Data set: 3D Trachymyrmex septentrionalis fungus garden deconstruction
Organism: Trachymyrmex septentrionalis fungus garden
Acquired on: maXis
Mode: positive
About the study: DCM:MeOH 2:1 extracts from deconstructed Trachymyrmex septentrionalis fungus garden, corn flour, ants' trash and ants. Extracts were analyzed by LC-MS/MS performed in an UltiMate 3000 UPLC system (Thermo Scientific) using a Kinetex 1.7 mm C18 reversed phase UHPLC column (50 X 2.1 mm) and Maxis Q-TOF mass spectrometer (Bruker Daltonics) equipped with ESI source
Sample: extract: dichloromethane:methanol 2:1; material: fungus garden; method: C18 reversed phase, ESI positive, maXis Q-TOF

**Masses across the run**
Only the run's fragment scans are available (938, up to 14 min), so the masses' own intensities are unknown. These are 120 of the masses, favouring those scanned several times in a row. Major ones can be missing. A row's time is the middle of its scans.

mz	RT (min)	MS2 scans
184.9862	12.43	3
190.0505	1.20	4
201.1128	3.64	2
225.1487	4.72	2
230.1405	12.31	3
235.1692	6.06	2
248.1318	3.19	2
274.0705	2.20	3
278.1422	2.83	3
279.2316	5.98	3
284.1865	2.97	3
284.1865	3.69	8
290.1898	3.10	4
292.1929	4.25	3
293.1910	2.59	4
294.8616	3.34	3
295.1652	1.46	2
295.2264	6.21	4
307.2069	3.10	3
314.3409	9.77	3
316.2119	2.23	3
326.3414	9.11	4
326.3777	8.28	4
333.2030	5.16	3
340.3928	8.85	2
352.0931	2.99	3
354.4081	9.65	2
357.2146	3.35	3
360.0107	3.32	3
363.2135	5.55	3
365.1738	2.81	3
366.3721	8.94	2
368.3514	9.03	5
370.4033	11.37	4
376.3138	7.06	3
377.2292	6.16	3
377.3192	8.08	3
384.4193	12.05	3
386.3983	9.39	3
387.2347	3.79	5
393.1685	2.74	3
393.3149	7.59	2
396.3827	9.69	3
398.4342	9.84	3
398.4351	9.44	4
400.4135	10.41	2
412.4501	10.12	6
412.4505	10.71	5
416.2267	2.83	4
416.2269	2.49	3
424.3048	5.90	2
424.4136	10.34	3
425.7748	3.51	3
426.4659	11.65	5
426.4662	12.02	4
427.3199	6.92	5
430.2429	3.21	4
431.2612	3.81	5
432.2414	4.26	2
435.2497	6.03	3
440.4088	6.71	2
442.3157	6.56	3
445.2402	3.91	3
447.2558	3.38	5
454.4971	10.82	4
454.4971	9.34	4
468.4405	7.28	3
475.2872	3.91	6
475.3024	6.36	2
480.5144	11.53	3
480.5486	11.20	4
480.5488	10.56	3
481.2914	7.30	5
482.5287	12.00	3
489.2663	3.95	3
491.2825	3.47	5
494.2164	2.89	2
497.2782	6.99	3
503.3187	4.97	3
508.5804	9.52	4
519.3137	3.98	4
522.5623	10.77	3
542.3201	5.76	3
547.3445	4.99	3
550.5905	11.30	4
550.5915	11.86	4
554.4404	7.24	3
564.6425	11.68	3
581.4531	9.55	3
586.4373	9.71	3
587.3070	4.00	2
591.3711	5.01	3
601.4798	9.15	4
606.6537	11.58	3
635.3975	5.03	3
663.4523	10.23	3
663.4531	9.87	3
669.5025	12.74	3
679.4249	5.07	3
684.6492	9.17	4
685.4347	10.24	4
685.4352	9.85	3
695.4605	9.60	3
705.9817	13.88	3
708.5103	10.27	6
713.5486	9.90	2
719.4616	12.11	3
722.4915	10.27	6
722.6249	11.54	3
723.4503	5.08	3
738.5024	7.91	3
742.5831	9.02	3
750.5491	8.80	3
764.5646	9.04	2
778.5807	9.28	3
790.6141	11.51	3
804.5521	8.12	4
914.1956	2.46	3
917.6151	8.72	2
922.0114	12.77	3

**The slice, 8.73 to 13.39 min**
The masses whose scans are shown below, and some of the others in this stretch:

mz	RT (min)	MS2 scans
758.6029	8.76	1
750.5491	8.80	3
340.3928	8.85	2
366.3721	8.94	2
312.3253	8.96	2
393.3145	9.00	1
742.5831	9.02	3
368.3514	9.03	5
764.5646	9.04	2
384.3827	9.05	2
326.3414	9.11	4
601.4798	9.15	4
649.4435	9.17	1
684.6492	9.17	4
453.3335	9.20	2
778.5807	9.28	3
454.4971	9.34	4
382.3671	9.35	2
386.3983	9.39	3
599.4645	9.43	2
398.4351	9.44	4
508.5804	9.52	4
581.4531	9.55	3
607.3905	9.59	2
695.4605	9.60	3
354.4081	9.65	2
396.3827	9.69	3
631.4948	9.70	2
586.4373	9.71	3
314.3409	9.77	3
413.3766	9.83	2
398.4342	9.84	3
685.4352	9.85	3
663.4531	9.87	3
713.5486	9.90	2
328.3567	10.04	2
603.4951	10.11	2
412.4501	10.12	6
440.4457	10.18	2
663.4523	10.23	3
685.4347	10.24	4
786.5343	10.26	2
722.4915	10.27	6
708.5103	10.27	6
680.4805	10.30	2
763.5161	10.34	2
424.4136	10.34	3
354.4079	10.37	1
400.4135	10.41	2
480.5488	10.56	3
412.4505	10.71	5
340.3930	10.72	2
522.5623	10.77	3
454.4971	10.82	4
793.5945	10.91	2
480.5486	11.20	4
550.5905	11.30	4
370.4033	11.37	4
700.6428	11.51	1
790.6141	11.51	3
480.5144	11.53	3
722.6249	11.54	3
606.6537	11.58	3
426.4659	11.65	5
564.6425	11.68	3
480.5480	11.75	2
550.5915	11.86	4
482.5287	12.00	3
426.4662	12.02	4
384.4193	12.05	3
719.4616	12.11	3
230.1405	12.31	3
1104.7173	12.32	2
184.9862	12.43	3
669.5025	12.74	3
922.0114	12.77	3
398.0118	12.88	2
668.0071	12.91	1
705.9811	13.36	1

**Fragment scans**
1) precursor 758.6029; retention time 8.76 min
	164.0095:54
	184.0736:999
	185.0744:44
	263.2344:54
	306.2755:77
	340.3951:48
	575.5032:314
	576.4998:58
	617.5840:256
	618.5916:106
Precursor ion composition C43H85NO7P+; no structure assigned.
Assigned peaks: 184.0736: C5H15NO4P+; 340.3951: C23H50N+; 575.5032: C37H67O4+; 576.4998: C36H66NO4+

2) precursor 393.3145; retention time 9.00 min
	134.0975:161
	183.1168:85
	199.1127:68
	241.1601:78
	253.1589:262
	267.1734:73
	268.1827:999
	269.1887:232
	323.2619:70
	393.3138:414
Ion formula probably C28H41O+. A better scan would help confirm this.
Possible structures for C28H40O [M+H]+ (probability): Ergosta-4,6,8(14),22-tetraen-3-one, CC(C)C(C)C=CC(C)C1CCC2=C3C=CC4=CC(=O)CCC4(C)C3CCC21C: 17%; CC(C)C(C)C=CC(C)C1CCC2C3C=CC4=CC(=O)CCC4(C)C3=CCC12C: 9%; 24-methylenecholesta-4,6,8(14)-trien-3-one, C=C(CCC(C)C1CCC2=C3C=CC4=CC(=O)CCC4(C)C3CCC21C)C(C)C: 4%; other: 70%
Assigned peaks: 183.1168: C14H15+; 199.1127: C14H15O+; 241.1601: C17H21O+; 253.1589: C18H21O+; 268.1827: C19H24O+•; 393.3138: C28H41O+ (precursor)

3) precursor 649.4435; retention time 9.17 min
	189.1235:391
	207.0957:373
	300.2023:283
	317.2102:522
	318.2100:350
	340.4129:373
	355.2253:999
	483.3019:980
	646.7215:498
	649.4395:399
Unknown.

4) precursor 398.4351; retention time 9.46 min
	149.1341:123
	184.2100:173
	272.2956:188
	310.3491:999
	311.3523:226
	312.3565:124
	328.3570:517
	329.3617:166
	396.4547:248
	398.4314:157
Ion formula C26H56NO+; adduct and structure open.
Assigned peaks: 272.2956: C17H38NO+; 310.3491: C21H44N+; 328.3570: C21H46NO+

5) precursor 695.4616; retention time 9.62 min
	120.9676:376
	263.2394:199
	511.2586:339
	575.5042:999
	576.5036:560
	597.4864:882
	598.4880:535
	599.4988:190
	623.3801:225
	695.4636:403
Ion formula probably C37H69NaO8P+. A better scan would help confirm this.

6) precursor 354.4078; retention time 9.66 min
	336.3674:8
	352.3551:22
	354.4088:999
Ion formula C24H52N+; adduct and structure open. A better scan would help confirm this.

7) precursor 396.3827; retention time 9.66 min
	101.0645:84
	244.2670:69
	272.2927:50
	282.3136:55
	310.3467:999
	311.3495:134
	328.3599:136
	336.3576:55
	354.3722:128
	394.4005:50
Ion formula probably C25H50NO2+. A better scan would help confirm this.
Assigned peaks: 310.3467: C21H44N+; 328.3599: C21H46NO+; 354.3722: C23H48NO+

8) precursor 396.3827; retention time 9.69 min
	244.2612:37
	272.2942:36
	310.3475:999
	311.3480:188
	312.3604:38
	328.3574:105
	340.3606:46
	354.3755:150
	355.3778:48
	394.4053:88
Ion formula probably C25H50NO2+.
Assigned peaks: 310.3475: C21H44N+; 328.3574: C21H46NO+; 340.3606: C22H46NO+; 354.3755: C23H48NO+

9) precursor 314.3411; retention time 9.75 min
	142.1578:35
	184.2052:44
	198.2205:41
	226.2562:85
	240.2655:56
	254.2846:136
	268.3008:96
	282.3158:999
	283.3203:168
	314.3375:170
Ion formula probably C20H44NO+. A better scan would help confirm this.
Assigned peaks: 254.2846: C17H36N+; 268.3008: C18H38N+; 282.3158: C19H40N+

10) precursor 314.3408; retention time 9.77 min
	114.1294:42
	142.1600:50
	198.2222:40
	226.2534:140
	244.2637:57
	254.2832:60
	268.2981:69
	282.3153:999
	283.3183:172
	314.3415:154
Ion formula probably C20H44NO+. A better scan would help confirm this.
Assigned peaks: 142.1600: C9H20N+; 198.2222: C13H28N+; 226.2534: C15H32N+; 244.2637: C15H34NO+; 282.3153: C19H40N+; 314.3415: C20H44NO+ (precursor)

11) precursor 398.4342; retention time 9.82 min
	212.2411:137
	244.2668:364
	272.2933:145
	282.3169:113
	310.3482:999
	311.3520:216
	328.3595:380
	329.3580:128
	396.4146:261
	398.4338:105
Ion formula probably C26H56NO+. A better scan would help confirm this.
Assigned peaks: 282.3169: C19H40N+; 310.3482: C21H44N+; 328.3595: C21H46NO+; 398.4338: C26H56NO+ (precursor)

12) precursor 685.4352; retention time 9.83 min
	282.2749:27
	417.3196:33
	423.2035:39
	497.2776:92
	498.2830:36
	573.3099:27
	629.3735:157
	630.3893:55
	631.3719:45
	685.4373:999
Ion formula probably C42H63NaO4P+. This ion alone may not settle the call.

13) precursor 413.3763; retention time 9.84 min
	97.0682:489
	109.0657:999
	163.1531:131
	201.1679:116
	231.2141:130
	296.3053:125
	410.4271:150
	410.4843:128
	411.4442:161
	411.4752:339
Ion formula probably C29H49O+. Much of the strong signal is not assigned to this ion.

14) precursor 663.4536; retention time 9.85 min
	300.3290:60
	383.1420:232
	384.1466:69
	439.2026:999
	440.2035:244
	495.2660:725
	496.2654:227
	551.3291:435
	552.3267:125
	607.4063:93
Tentatively Tris(2,4-di-tert-butylphenyl)phosphate, CC(C)(C)c1ccc(OP(=O)(Oc2ccc(C(C)(C)C)cc2C(C)(C)C)Oc2ccc(C(C)(C)C)cc2C(C)(C)C)c(C(C)(C)C)c1 (C42H63O4P, [M+H]+).
Possible structures for C42H63O4P [M+H]+ (probability): Tris(2,4-di-tert-butylphenyl)phosphate, CC(C)(C)c1ccc(OP(=O)(Oc2ccc(C(C)(C)C)cc2C(C)(C)C)Oc2ccc(C(C)(C)C)cc2C(C)(C)C)c(C(C)(C)C)c1: 60%; other: 40%
Assigned peaks: 383.1420: C22H24O4P+; 439.2026: C26H32O4P+; 495.2660: C30H40O4P+; 551.3291: C34H48O4P+

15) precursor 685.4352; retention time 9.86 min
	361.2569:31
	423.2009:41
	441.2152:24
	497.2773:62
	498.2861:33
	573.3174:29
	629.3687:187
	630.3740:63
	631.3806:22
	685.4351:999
Comes out with scan 14, and the two masses fit one molecule, C42H63O4P, as [M+H]+ there and [M+Na]+ here. So this ion is probably C42H63NaO4P+.

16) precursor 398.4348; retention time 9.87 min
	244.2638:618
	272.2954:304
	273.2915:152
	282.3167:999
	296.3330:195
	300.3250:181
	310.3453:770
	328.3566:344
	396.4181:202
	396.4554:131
Ion formula probably C26H56NO+. A better scan would help confirm this.
Assigned peaks: 244.2638: C15H34NO+; 272.2954: C17H38NO+; 282.3167: C19H40N+; 296.3330: C20H42N+; 328.3566: C21H46NO+

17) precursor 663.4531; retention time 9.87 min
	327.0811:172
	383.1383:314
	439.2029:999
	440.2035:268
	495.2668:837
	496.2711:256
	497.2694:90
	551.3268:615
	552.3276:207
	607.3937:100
[M+H]+ of C42H63O4P, probably Tris(2,4-di-tert-butylphenyl)phosphate, CC(C)(C)c1ccc(OP(=O)(Oc2ccc(C(C)(C)C)cc2C(C)(C)C)Oc2ccc(C(C)(C)C)cc2C(C)(C)C)c(C(C)(C)C)c1.
Possible structures for C42H63O4P [M+H]+ (probability): Tris(2,4-di-tert-butylphenyl)phosphate, CC(C)(C)c1ccc(OP(=O)(Oc2ccc(C(C)(C)C)cc2C(C)(C)C)Oc2ccc(C(C)(C)C)cc2C(C)(C)C)c(C(C)(C)C)c1: 82%; other: 18%
Assigned peaks: 439.2029: C26H32O4P+; 495.2668: C30H40O4P+; 551.3268: C34H48O4P+; 607.3937: C38H56O4P+

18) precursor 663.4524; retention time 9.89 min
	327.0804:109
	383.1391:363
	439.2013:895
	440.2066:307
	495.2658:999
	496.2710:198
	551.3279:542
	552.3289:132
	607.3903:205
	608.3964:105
[M+H]+ of C42H63O4P, probably Tris(2,4-di-tert-butylphenyl)phosphate, CC(C)(C)c1ccc(OP(=O)(Oc2ccc(C(C)(C)C)cc2C(C)(C)C)Oc2ccc(C(C)(C)C)cc2C(C)(C)C)c(C(C)(C)C)c1.

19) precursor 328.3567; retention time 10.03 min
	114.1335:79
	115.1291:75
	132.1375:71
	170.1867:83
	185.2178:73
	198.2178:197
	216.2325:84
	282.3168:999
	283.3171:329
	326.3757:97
C21H46NO+; most likely C21H45NO as [M+H]+. No structure assigned. A better scan would help confirm this.
Assigned peaks: 216.2325: C13H30NO+; 282.3168: C19H40N+

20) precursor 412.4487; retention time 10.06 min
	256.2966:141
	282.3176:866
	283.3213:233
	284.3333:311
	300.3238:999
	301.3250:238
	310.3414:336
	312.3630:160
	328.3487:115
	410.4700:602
Ion formula probably C27H58NO+. A better scan would help confirm this.

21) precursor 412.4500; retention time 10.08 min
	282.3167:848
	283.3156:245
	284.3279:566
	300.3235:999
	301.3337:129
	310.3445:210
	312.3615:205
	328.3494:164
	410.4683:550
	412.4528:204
Ion formula probably C27H58NO+. A better scan would help confirm this.

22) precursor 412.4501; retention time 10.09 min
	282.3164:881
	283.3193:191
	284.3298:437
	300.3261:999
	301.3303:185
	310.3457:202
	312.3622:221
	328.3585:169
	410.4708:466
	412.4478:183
Ion formula probably C27H58NO+. A better scan would help confirm this.
Assigned peaks: 282.3164: C19H40N+; 300.3261: C19H42NO+; 312.3622: C21H46N+; 328.3585: C21H46NO+

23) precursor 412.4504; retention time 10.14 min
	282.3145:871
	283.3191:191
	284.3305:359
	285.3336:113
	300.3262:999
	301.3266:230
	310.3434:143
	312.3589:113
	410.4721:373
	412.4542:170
Ion formula probably C27H58NO+. A better scan would help confirm this.

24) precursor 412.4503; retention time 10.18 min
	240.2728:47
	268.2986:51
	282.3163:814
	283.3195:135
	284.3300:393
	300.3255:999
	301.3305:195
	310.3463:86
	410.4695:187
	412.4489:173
Ion formula probably C27H58NO+. A better scan would help confirm this.
Assigned peaks: 282.3163: C19H40N+; 300.3255: C19H42NO+; 310.3463: C21H44N+; 412.4489: C27H58NO+ (precursor)

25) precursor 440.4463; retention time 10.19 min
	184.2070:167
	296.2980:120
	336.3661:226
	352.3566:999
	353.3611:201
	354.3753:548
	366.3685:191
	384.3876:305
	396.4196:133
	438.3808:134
Ion formula probably C28H58NO2+.
Assigned peaks: 184.2070: C12H26N+; 352.3566: C23H46NO+; 354.3753: C23H48NO+; 384.3876: C24H50NO2+; 396.4196: C26H54NO+

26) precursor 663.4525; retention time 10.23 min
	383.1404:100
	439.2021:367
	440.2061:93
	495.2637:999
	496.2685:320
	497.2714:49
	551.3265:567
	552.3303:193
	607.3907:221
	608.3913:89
Ion formula C42H64O4P+; adduct and structure open. A better scan would help confirm this.

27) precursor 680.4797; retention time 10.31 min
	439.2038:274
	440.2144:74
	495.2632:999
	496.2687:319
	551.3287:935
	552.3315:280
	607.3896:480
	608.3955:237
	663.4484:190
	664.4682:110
Ion formula probably C42H67NO4P+.

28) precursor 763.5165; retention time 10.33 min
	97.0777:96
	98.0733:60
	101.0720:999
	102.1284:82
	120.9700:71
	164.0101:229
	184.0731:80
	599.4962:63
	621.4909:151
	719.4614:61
Low-mass fragments fit 102.1284 C6H16N+, 101.0720 C4H9N2O+.

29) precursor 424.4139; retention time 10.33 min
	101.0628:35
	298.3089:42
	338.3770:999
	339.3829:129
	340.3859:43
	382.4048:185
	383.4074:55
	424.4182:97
Ion formula C27H54NO2+; adduct and structure open. A better scan would help confirm this.
Assigned peaks: 338.3770: C23H48N+; 382.4048: C25H52NO+; 424.4182: C27H54NO2+ (precursor)

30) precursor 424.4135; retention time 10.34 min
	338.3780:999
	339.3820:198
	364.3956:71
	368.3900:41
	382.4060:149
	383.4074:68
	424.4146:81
Ion formula probably C27H54NO2+.
Assigned peaks: 338.3780: C23H48N+; 364.3956: C25H50N+; 368.3900: C24H50NO+; 382.4060: C25H52NO+; 424.4146: C27H54NO2+ (precursor)

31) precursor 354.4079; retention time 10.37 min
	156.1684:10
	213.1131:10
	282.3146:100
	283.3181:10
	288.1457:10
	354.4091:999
Ion formula C24H52N+; adduct and structure open.
Assigned peaks: 282.3146: C19H40N+; 354.4091: C24H52N+ (precursor)

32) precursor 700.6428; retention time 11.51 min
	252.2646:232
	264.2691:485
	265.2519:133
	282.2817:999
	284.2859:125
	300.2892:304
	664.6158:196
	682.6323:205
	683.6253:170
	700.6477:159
Ion formula C42H86NO6+; adduct and structure open.
Assigned peaks: 264.2691: C18H34N+; 265.2519: C18H33O+; 282.2817: C18H36NO+; 300.2892: C18H38NO2+; 682.6323: C42H84NO5+; 683.6253: C42H83O6+; 700.6477: C42H86NO6+ (precursor)

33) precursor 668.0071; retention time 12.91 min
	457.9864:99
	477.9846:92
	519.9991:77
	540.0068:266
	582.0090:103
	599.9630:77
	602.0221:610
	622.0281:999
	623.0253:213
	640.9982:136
Losses from the precursor: HCN to 640.9982, C3H2O3 to 582.0090.

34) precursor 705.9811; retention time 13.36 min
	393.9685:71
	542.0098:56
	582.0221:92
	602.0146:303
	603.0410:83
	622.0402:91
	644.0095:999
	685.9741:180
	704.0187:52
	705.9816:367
Formula C19H22FNO20S2 ([M+K]+), rings plus double bonds: 9. No structure assigned.
Assigned peaks: 622.0402: C18H21FNO20S+; 644.0095: C19H22FKO19S+•; 685.9741: C19H21KNO20S2+; 705.9816: C19H22FKNO20S2+ (precursor)

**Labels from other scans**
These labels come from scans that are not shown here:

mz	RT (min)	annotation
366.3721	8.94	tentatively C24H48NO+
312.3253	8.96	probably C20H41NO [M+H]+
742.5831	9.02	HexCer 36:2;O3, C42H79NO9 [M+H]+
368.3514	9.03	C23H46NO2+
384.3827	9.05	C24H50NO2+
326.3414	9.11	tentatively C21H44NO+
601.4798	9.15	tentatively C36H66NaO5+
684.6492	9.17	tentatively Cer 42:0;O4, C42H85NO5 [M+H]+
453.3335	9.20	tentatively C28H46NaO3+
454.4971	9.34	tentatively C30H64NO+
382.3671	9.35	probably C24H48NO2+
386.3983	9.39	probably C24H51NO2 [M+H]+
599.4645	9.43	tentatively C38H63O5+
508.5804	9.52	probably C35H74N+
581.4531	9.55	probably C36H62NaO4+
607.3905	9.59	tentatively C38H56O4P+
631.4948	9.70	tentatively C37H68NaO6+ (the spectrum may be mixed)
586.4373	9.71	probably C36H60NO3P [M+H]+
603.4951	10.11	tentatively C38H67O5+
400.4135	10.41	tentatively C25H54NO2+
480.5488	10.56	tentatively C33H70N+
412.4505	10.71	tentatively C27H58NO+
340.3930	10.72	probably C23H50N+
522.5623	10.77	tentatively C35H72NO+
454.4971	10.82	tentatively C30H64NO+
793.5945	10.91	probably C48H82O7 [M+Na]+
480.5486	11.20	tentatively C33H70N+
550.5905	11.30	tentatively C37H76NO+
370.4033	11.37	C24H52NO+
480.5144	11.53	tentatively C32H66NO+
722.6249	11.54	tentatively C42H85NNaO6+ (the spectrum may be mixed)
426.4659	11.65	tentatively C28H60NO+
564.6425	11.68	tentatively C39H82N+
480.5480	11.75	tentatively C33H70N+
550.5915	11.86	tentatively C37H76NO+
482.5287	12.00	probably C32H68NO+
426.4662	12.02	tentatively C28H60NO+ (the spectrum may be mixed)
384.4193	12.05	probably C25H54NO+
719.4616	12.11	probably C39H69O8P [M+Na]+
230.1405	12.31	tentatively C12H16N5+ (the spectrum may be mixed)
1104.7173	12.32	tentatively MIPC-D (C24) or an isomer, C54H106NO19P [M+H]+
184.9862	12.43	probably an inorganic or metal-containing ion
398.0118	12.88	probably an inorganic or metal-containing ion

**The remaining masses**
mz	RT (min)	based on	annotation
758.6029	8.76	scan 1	C43H85NO7P+
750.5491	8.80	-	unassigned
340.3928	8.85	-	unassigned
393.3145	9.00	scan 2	tentatively C28H41O+
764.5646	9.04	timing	probably [M+Na]+ of the molecule that gives 742.5831 (HexCer 36:2;O3)
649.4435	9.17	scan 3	unassigned
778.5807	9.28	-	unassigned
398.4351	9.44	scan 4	C26H56NO+
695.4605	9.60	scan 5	tentatively C37H69NaO8P+
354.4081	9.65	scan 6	probably C24H52N+
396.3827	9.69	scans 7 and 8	tentatively C25H50NO2+
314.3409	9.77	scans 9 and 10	tentatively C20H44NO+
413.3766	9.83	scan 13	tentatively C29H49O+ (the spectrum may be mixed)
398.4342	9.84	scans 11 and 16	tentatively C26H56NO+
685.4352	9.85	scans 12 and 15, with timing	probably [M+Na]+ of the molecule that gives 663.4531 (likely Tris(2,4-di-tert-butylphenyl)phosphate), usually a lab contaminant
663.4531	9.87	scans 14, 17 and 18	likely Tris(2,4-di-tert-butylphenyl)phosphate, C42H63O4P [M+H]+, usually a lab contaminant
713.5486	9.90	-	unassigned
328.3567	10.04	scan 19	probably C21H45NO [M+H]+
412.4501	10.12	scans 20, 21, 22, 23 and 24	tentatively C27H58NO+
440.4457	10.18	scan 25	tentatively C28H58NO2+
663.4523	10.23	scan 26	probably C42H64O4P+
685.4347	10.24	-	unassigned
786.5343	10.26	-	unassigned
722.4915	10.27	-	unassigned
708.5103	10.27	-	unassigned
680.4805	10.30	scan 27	tentatively C42H67NO4P+
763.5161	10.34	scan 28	unassigned
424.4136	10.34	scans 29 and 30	probably C27H54NO2+
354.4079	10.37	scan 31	C24H52N+
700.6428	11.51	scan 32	C42H86NO6+
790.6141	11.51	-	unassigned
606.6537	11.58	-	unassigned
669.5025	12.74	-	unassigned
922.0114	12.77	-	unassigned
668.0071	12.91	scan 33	unassigned
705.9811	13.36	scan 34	probably C19H22FNO20S2 [M+K]+

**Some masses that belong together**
- At 9.02 min, 2 masses probably come from one molecule, HexCer 36:2;O3 (C42H79NO9): 742.5831 [M+H]+ and 764.5646 [M+Na]+.
- At 9.87 min, 2 masses probably come from one molecule, likely Tris(2,4-di-tert-butylphenyl)phosphate (C42H63O4P), usually a lab contaminant: 663.4531 [M+H]+ and 685.4352 [M+Na]+.